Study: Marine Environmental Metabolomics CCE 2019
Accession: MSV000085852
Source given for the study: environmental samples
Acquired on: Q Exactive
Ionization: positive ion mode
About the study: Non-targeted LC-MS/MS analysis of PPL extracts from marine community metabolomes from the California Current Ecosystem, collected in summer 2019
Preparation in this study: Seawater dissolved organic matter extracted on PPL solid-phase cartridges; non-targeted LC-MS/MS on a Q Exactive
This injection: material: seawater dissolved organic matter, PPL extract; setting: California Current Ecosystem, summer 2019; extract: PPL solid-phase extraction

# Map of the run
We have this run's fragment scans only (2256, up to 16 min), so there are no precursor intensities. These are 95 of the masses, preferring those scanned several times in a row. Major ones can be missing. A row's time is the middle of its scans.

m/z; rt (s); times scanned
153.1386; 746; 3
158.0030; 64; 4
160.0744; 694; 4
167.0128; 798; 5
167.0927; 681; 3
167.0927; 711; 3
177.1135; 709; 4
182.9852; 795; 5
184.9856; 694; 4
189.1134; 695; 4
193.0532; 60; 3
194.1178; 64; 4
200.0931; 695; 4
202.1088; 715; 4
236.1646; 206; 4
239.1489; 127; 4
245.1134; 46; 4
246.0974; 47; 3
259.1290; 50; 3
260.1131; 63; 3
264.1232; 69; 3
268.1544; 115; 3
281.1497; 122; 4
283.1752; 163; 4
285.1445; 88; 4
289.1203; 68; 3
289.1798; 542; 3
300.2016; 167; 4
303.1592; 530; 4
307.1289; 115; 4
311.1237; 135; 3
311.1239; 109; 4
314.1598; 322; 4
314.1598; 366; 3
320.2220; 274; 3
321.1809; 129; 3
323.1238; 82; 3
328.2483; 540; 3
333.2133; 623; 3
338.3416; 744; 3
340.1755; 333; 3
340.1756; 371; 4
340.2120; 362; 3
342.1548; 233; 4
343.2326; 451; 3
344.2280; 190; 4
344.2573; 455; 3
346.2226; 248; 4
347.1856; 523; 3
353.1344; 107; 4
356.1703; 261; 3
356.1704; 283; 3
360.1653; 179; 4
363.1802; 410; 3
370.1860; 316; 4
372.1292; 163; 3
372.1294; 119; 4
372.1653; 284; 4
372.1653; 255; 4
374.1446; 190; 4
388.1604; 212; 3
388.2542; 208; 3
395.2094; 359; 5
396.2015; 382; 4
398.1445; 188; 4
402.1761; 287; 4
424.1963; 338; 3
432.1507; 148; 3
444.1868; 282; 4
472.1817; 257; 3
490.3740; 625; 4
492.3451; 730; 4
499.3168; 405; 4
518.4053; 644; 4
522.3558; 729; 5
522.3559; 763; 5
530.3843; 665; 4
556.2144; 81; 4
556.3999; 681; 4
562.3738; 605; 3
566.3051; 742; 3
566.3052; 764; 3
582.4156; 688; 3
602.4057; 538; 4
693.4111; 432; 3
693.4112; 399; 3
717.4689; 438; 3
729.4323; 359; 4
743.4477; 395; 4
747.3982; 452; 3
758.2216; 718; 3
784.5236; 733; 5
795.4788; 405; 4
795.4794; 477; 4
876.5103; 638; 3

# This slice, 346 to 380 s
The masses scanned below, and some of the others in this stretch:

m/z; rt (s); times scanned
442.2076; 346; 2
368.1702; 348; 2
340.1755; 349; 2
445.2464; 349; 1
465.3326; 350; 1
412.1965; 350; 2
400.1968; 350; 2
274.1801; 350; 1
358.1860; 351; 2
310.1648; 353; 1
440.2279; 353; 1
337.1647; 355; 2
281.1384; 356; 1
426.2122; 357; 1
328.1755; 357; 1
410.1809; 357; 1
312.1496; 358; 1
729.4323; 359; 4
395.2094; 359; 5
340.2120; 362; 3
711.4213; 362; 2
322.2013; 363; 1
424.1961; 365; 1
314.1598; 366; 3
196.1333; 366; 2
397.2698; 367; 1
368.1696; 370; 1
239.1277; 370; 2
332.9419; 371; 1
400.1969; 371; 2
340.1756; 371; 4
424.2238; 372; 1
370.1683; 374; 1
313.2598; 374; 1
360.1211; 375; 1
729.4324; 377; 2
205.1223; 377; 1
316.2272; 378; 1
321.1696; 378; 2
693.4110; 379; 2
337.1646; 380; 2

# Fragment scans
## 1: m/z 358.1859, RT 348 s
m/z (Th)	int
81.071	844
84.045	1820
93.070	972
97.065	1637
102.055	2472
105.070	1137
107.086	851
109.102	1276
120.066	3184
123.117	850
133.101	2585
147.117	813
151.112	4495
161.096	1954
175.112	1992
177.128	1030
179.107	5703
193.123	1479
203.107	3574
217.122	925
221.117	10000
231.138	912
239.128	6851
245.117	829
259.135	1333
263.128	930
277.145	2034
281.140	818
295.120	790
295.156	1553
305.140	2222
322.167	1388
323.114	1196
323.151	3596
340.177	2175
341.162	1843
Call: Ion formula C17H28NO7+; adduct and structure open. Confidence 0.98.
Peaks:
- 81.071 C6H9+
- 84.045 C4H6NO+
- 93.070 C7H9+
- 97.065 C6H9O+
- 102.055 C4H8NO2+
- 105.070 C8H9+
- 107.086 C8H11+
- 109.102 C8H13+
- 120.066 C4H10NO3+
- 123.117 C9H15+
- 147.117 C11H15+
- 151.112 C10H15O+
- 161.096 C11H13O+
- 175.112 C12H15O+
- 177.128 C12H17O+
- 179.107 C11H15O2+
- 193.123 C12H17O2+
- 217.122 C14H17O2+
- 221.117 C13H17O3+
- 231.138 C15H19O2+
- 239.128 C13H19O4+
- 259.135 C16H19O3+
- 263.128 C15H19O4+
- 277.145 C16H21O4+
- 281.140 C15H21O5+ (loss of C2H7NO2)
- 295.120 C15H19O6+
- 295.156 C16H23O5+ (loss of CH5NO2)
- 305.140 C17H21O5+ (loss of 2 H2O + NH3)
- 322.167 C17H24NO5+ (loss of 2 H2O)
- 323.151 C17H23O6+ (loss of H2O + NH3)
- 340.177 C17H26NO6+ (loss of H2O)
- 341.162 C17H25O7+ (loss of NH3)

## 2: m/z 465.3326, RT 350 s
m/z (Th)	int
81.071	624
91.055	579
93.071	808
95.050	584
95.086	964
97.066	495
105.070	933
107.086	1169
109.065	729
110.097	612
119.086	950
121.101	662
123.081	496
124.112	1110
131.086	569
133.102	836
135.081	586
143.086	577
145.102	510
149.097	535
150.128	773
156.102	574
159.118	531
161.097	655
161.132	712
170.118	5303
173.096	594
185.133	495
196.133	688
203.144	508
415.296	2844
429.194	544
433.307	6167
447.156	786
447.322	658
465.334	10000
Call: Likely formula C26H44N2O5 ([M+H]+, ion C26H45N2O5+). Confidence 0.86.
Peaks:
- 81.071 C6H9+
- 91.055 C7H7+
- 93.071 C7H9+
- 95.050 C6H7O+
- 95.086 C7H11+
- 97.066 C6H9O+
- 105.070 C8H9+
- 107.086 C8H11+
- 109.065 C7H9O+
- 110.097 C7H12N+
- 119.086 C9H11+
- 121.101 C9H13+
- 123.081 C8H11O+
- 124.112 C8H14N+
- 131.086 C10H11+
- 135.081 C9H11O+
- 143.086 C11H11+
- 149.097 C10H13O+
- 150.128 C10H16N+
- 156.102 C8H14NO2+
- 159.118 C12H15+
- 161.097 C11H13O+
- 161.132 C12H17+
- 170.118 C9H16NO2+
- 173.096 C12H13O+
- 185.133 C14H17+
- 196.133 C11H18NO2+
- 203.144 C14H19O+
- 415.296 C25H39N2O3+
- 433.307 C25H41N2O4+ (loss of CH4O)
- 447.322 C26H43N2O4+ (loss of H2O)
- 465.334 precursor

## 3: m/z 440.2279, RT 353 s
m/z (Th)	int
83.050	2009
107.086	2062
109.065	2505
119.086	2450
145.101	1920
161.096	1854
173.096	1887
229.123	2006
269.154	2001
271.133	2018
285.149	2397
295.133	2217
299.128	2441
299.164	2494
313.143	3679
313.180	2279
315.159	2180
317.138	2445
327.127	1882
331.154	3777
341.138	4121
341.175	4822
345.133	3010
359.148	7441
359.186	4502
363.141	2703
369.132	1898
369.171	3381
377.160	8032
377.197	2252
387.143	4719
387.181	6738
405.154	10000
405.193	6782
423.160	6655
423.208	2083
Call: Likely formula C22H30O8 ([M+NH4]+, ion C22H34NO8+). Confidence 0.91.
Peaks:
- 83.050 C5H7O+
- 107.086 C8H11+
- 109.065 C7H9O+
- 119.086 C9H11+
- 161.096 C11H13O+
- 173.096 C12H13O+
- 229.123 C15H17O2+
- 299.164 C19H23O3+
- 313.180 C20H25O3+
- 331.154 C19H23O5+
- 341.175 C21H25O4+
- 359.186 C21H27O5+
- 369.171 C22H25O5+
- 377.160 C20H25O7+
- 377.197 C21H29O6+ (loss of CH5NO2)
- 387.181 C22H27O6+ (loss of 2 H2O + NH3)
- 405.193 C22H29O7+ (loss of H2O + NH3)

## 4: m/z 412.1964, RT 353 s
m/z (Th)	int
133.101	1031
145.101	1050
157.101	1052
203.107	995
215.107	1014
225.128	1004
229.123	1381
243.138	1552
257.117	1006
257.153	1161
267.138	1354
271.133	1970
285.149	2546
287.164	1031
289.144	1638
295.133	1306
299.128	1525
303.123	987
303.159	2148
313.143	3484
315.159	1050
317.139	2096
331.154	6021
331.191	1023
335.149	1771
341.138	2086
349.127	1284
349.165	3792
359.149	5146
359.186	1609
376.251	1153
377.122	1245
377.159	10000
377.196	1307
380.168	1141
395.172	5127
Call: Likely formula C20H26O8 ([M+NH4]+, ion C20H30NO8+).

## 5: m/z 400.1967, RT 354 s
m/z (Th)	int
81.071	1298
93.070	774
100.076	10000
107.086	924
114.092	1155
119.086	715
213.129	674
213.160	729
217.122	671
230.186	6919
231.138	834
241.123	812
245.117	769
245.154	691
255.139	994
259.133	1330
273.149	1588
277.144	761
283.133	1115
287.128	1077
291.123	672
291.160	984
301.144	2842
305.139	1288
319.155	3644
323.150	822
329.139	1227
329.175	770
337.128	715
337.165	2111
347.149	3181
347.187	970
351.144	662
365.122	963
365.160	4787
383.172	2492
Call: Tentative composition C19H30NO8+. Confidence 0.90.
Peaks:
- 81.071 C6H9+
- 93.070 C7H9+
- 107.086 C8H11+
- 119.086 C9H11+
- 213.129 C15H17O+
- 231.138 C15H19O2+
- 241.123 C16H17O2+
- 245.154 C16H21O2+
- 255.139 C17H19O2+
- 259.133 C16H19O3+
- 273.149 C17H21O3+
- 277.144 C16H21O4+
- 283.133 C18H19O3+
- 287.128 C17H19O4+
- 291.123 C16H19O5+
- 291.160 C17H23O4+
- 301.144 C18H21O4+
- 305.139 C17H21O5+
- 319.155 C18H23O5+
- 323.150 C17H23O6+ (loss of C2H7NO2)
- 329.139 C19H21O5+
- 337.165 C18H25O6+ (loss of CH5NO2)
- 347.149 C19H23O6+ (loss of 2 H2O + NH3)
- 351.144 C18H23O7+
- 365.160 C19H25O7+ (loss of H2O + NH3)
- 383.172 C19H27O8+ (loss of NH3)

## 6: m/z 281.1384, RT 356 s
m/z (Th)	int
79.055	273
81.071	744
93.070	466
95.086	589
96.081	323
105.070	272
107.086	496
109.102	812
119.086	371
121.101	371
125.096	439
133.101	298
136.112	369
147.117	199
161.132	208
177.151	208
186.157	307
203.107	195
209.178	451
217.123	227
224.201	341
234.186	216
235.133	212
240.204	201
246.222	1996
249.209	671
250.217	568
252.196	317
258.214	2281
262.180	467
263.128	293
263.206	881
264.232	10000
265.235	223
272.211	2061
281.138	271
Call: Ion formula C15H21O5+; adduct and structure open. This scan alone may not settle the call. Much of the strong signal is not assigned to this ion.

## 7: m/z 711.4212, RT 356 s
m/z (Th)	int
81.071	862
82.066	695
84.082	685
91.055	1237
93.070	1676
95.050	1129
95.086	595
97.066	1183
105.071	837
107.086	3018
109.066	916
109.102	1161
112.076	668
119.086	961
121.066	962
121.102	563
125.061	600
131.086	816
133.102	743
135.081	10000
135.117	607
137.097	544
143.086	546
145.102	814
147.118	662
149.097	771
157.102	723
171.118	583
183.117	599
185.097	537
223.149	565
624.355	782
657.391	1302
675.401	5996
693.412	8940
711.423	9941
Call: Tentative composition C40H59N2O9+. Confidence 0.58.
Peaks:
- 81.071 C6H9+
- 82.066 C5H8N+
- 84.082 C5H10N+
- 91.055 C7H7+
- 93.070 C7H9+
- 95.050 C6H7O+
- 95.086 C7H11+
- 97.066 C6H9O+
- 105.071 C8H9+
- 107.086 C8H11+
- 109.066 C7H9O+
- 109.102 C8H13+
- 112.076 C6H10NO+
- 119.086 C9H11+
- 121.066 C8H9O+
- 121.102 C9H13+
- 125.061 C7H9O2+
- 131.086 C10H11+
- 135.081 C9H11O+
- 135.117 C10H15+
- 137.097 C9H13O+
- 143.086 C11H11+
- 147.118 C11H15+
- 149.097 C10H13O+
- 157.102 C12H13+
- 171.118 C13H15+
- 183.117 C14H15+
- 185.097 C13H13O+
- 223.149 C17H19+
- 624.355 C36H50NO8+ (loss of C4H9NO)
- 657.391 C40H53N2O6+ (loss of 3 H2O)
- 675.401 C40H55N2O7+ (loss of 2 H2O)
- 693.412 C40H57N2O8+ (loss of H2O)
- 711.423 precursor

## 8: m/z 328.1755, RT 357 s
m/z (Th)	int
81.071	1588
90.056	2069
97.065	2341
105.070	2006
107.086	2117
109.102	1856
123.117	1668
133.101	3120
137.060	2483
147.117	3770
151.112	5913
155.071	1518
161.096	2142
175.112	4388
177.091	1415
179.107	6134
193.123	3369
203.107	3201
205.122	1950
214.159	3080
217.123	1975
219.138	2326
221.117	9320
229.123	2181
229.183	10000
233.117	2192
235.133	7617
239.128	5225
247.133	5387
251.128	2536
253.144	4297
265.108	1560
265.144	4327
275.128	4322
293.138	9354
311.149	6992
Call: Ion formula C16H26NO6+; adduct and structure open. Confidence 0.99.
Peaks:
- 81.071 C6H9+
- 97.065 C6H9O+
- 105.070 C8H9+
- 107.086 C8H11+
- 109.102 C8H13+
- 123.117 C9H15+
- 137.060 C8H9O2+
- 147.117 C11H15+
- 151.112 C10H15O+
- 155.071 C8H11O3+
- 161.096 C11H13O+
- 175.112 C12H15O+
- 177.091 C11H13O2+
- 179.107 C11H15O2+
- 193.123 C12H17O2+
- 203.107 C13H15O2+
- 205.122 C13H17O2+
- 214.159 C15H20N+
- 217.123 C14H17O2+
- 219.138 C14H19O2+
- 221.117 C13H17O3+
- 229.123 C15H17O2+
- 233.117 C14H17O3+
- 235.133 C14H19O3+ (loss of C2H7NO3)
- 239.128 C13H19O4+ (loss of C3H7NO2)
- 247.133 C15H19O3+
- 251.128 C14H19O4+ (loss of C2H7NO2)
- 253.144 C14H21O4+ (loss of C2H5NO2)
- 265.108 C14H17O5+
- 265.144 C15H21O4+ (loss of CH5NO2)
- 275.128 C16H19O4+ (loss of 2 H2O + NH3)
- 293.138 C16H21O5+ (loss of H2O + NH3)

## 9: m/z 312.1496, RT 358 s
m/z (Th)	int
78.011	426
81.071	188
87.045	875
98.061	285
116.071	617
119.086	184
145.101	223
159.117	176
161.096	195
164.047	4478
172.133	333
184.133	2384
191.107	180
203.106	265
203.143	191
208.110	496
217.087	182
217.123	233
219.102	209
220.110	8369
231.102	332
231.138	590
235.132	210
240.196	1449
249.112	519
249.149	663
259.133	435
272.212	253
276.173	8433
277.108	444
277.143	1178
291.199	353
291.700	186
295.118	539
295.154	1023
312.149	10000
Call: Small ions: 116.071 C5H10NO2+, 87.045 C4H7O2+.

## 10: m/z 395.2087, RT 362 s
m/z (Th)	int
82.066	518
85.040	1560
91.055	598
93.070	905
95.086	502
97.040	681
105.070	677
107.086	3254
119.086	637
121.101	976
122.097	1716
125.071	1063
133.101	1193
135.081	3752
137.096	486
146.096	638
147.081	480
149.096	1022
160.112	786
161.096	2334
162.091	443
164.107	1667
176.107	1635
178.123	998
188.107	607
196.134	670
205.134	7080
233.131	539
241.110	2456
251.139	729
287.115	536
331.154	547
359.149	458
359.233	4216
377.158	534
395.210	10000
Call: Precursor loses HCl to 359.233. Small ions: 160.112 C11H14N+, 146.096 C10H12N+, 137.096 C9H13O+, 135.081 C9H11O+, 125.071 C6H9N2O+, 122.097 C8H12N+, 121.101 C9H13+, 119.086 C9H11+, 107.086 C8H11+, 105.070 C8H9+, 97.040 C4H5N2O+, 95.086 C7H11+, 93.070 C7H9+, 91.055 C7H7+, 85.040 C3H5N2O+, 82.066 C5H8N+.

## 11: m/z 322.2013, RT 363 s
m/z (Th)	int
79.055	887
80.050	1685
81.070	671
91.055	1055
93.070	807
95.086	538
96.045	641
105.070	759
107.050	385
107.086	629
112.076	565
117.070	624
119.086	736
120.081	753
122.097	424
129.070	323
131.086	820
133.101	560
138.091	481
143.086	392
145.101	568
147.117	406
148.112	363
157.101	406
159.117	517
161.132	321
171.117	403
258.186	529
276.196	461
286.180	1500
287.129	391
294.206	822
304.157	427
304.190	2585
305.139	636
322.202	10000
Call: Ion formula C18H28NO4+; adduct and structure open. Confidence 0.99.
Peaks:
- 79.055 C6H7+
- 80.050 C5H6N+
- 81.070 C6H9+
- 91.055 C7H7+
- 93.070 C7H9+
- 95.086 C7H11+
- 96.045 C5H6NO+
- 105.070 C8H9+
- 107.050 C7H7O+
- 107.086 C8H11+
- 112.076 C6H10NO+
- 117.070 C9H9+
- 119.086 C9H11+
- 120.081 C8H10N+
- 122.097 C8H12N+
- 129.070 C10H9+
- 131.086 C10H11+
- 138.091 C8H12NO+
- 143.086 C11H11+
- 147.117 C11H15+
- 148.112 C10H14N+
- 157.101 C12H13+
- 159.117 C12H15+
- 161.132 C12H17+
- 171.117 C13H15+
- 258.186 C17H24NO+ (loss of CH2O2 + H2O)
- 276.196 C17H26NO2+ (loss of CH2O2)
- 322.202 precursor

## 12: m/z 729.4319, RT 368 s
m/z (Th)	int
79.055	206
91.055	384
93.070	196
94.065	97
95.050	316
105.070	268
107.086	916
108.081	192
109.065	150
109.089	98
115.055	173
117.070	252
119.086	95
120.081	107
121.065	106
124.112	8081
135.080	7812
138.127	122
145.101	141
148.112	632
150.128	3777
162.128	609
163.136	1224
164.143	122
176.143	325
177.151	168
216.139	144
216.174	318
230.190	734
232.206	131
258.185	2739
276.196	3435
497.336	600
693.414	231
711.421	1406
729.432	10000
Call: Tentative composition C40H61N2O10+. Confidence 0.56.
Peaks:
- 91.055 C7H7+
- 107.086 C8H11+
- 124.112 C8H14N+
- 135.080 C9H11O+
- 148.112 C10H14N+
- 150.128 C10H16N+
- 162.128 C11H16N+
- 163.136 C11H17N+•
- 176.143 C12H18N+
- 230.190 C16H24N+
- 729.432 precursor

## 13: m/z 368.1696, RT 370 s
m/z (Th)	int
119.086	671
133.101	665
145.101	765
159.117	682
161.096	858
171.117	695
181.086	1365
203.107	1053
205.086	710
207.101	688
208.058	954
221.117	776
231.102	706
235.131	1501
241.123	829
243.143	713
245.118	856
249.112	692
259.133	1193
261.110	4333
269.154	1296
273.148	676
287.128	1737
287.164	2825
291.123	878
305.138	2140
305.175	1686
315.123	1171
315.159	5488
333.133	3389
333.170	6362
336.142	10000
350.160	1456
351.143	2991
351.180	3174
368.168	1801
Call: Precursor loses H2O to 350.160, H2O + NH3 to 333.133. Small ions: 171.117 C13H15+, 159.117 C12H15+, 119.086 C9H11+.

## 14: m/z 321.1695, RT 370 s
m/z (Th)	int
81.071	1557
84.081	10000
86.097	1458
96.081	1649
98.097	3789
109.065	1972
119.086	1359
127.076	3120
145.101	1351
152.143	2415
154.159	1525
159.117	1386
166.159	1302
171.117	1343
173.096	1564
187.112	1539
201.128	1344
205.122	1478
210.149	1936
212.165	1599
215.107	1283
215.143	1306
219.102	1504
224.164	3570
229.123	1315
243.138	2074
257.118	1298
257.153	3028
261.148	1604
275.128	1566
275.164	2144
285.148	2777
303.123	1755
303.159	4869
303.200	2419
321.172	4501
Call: Precursor loses H2O to 303.159, 2 H2O to 285.148, CH2O2 to 275.164, CH2O2 + H2O to 257.153. Small ions: 166.159 C11H20N+, 159.117 C12H15+, 154.159 C10H20N+, 152.143 C10H18N+, 127.076 C7H11O2+, 119.086 C9H11+, 109.065 C7H9O+, 98.097 C6H12N+, 96.081 C6H10N+, 86.097 C5H12N+, 84.081 C5H10N+, 81.071 C6H9+.

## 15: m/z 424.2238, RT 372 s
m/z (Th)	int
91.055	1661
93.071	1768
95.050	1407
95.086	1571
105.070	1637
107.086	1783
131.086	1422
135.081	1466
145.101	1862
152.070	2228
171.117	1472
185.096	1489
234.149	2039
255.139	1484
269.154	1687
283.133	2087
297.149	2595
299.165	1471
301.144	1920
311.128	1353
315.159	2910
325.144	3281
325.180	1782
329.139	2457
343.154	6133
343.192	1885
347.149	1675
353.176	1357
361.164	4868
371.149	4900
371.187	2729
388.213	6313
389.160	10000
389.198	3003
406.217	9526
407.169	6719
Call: Tentative composition C23H35ClNO4+. This scan alone may not settle the call.

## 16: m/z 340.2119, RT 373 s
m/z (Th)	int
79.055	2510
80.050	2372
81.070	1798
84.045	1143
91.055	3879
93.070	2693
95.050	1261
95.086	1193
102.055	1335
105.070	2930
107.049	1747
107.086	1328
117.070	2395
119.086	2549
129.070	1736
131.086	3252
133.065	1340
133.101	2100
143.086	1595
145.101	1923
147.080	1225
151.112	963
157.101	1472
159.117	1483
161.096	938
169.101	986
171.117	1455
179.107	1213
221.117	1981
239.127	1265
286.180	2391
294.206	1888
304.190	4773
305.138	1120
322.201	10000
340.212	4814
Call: Ion formula C18H30NO5+; adduct and structure open. Confidence 1.00.
Peaks:
- 79.055 C6H7+
- 80.050 C5H6N+
- 81.070 C6H9+
- 84.045 C4H6NO+
- 91.055 C7H7+
- 93.070 C7H9+
- 95.050 C6H7O+
- 95.086 C7H11+
- 102.055 C4H8NO2+
- 105.070 C8H9+
- 107.049 C7H7O+
- 107.086 C8H11+
- 117.070 C9H9+
- 119.086 C9H11+
- 129.070 C10H9+
- 131.086 C10H11+
- 133.065 C9H9O+
- 143.086 C11H11+
- 147.080 C10H11O+
- 151.112 C10H15O+
- 157.101 C12H13+
- 159.117 C12H15+
- 161.096 C11H13O+
- 169.101 C13H13+
- 171.117 C13H15+
- 179.107 C11H15O2+
- 340.212 precursor

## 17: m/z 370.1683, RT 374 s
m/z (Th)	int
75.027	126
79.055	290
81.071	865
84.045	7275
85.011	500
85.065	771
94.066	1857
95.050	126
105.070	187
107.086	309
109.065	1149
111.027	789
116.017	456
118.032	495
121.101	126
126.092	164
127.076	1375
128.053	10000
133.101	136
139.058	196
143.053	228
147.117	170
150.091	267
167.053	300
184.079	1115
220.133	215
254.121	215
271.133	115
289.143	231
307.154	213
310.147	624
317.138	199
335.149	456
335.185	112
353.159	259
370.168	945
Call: Likely formula C18H27NO5S ([M+H]+, ion C18H28NO5S+). Confidence 0.83.
Peaks:
- 81.071 C6H9+
- 84.045 C4H6NO+
- 85.011 C4H5S+
- 85.065 C5H9O+
- 94.066 C6H8N+
- 109.065 C7H9O+
- 111.027 C6H7S+
- 116.017 C4H6NOS+
- 118.032 C4H8NOS+
- 127.076 C7H11O2+
- 128.053 C6H10NS+
- 184.079 C9H14NOS+
- 370.168 precursor

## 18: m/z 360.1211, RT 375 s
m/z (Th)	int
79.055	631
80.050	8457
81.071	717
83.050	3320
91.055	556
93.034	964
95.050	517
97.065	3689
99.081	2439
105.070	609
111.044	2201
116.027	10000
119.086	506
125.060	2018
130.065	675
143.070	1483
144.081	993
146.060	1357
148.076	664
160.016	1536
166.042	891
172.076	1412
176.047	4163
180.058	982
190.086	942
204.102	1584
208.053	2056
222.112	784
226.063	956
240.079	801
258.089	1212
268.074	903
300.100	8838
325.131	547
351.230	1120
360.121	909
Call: Candidate ion formulas, none certain: C15H23NO7P+ 0.70. Under C15H23NO7P+: assigned product ions: 300.100 C13H19NO5P+, 268.074 C12H15NO4P+, 258.089 C11H17NO4P+, 240.079 C11H15NO3P+, 226.063 C10H13NO3P+, 222.112 C12H16NO3+, 204.102 C12H14NO2+, 190.086 C11H12NO2+, 176.047 C6H11NO3P+, 172.076 C11H10NO+, 160.016 C5H7NO3P+, 143.070 C7H11O3+, 125.060 C7H9O2+, 119.086 C9H11+, 111.044 C6H7O2+, 105.070 C8H9+, 99.081 C6H11O+, 97.065 C6H9O+, 95.050 C6H7O+, 93.034 C6H5O+, 91.055 C7H7+, 83.050 C5H7O+, 81.071 C6H9+, 79.055 C6H7+.

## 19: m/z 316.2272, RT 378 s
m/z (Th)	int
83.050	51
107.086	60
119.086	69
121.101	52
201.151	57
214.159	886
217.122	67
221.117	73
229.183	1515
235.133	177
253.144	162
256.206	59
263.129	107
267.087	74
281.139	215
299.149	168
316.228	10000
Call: Tentative composition C20H30NO2+. Confidence 0.79.
Peaks:
- 119.086 C9H11+
- 214.159 C15H20N+
- 217.122 C14H17O2+ (loss of C6H13N)
- 229.183 C16H23N+•
- 316.228 precursor

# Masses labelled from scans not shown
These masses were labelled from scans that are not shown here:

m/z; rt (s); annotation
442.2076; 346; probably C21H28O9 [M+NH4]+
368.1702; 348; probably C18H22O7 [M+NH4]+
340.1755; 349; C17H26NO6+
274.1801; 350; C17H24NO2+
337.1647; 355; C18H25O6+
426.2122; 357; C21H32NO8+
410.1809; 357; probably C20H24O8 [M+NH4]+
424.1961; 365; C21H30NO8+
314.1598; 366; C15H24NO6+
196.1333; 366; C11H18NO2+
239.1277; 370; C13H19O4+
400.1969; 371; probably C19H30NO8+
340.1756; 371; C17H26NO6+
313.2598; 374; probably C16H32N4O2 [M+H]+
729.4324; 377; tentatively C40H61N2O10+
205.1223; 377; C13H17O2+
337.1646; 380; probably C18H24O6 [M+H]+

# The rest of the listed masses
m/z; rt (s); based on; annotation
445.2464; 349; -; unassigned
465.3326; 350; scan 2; probably C26H44N2O5 [M+H]+
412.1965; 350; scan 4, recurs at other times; probably C20H26O8 [M+NH4]+ (perhaps background, or a peak's tail)
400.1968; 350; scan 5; tentatively C19H30NO8+
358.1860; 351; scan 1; C17H28NO7+
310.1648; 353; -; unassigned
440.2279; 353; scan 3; probably C22H30O8 [M+NH4]+
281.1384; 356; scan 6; probably C15H21O5+ (the spectrum may be mixed)
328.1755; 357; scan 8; C16H26NO6+
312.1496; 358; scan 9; unassigned
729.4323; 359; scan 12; tentatively C40H61N2O10+
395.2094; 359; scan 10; unassigned
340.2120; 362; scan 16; C18H30NO5+
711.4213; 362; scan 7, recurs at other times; tentatively C40H59N2O9+ (perhaps background, or a peak's tail)
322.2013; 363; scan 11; C18H28NO4+
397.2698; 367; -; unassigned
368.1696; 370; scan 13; unassigned
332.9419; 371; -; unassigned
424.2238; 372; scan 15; tentatively C23H35ClNO4+
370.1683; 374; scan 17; probably C18H27NO5S [M+H]+
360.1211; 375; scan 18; unassigned
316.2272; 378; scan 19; tentatively C20H30NO2+
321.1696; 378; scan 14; unassigned
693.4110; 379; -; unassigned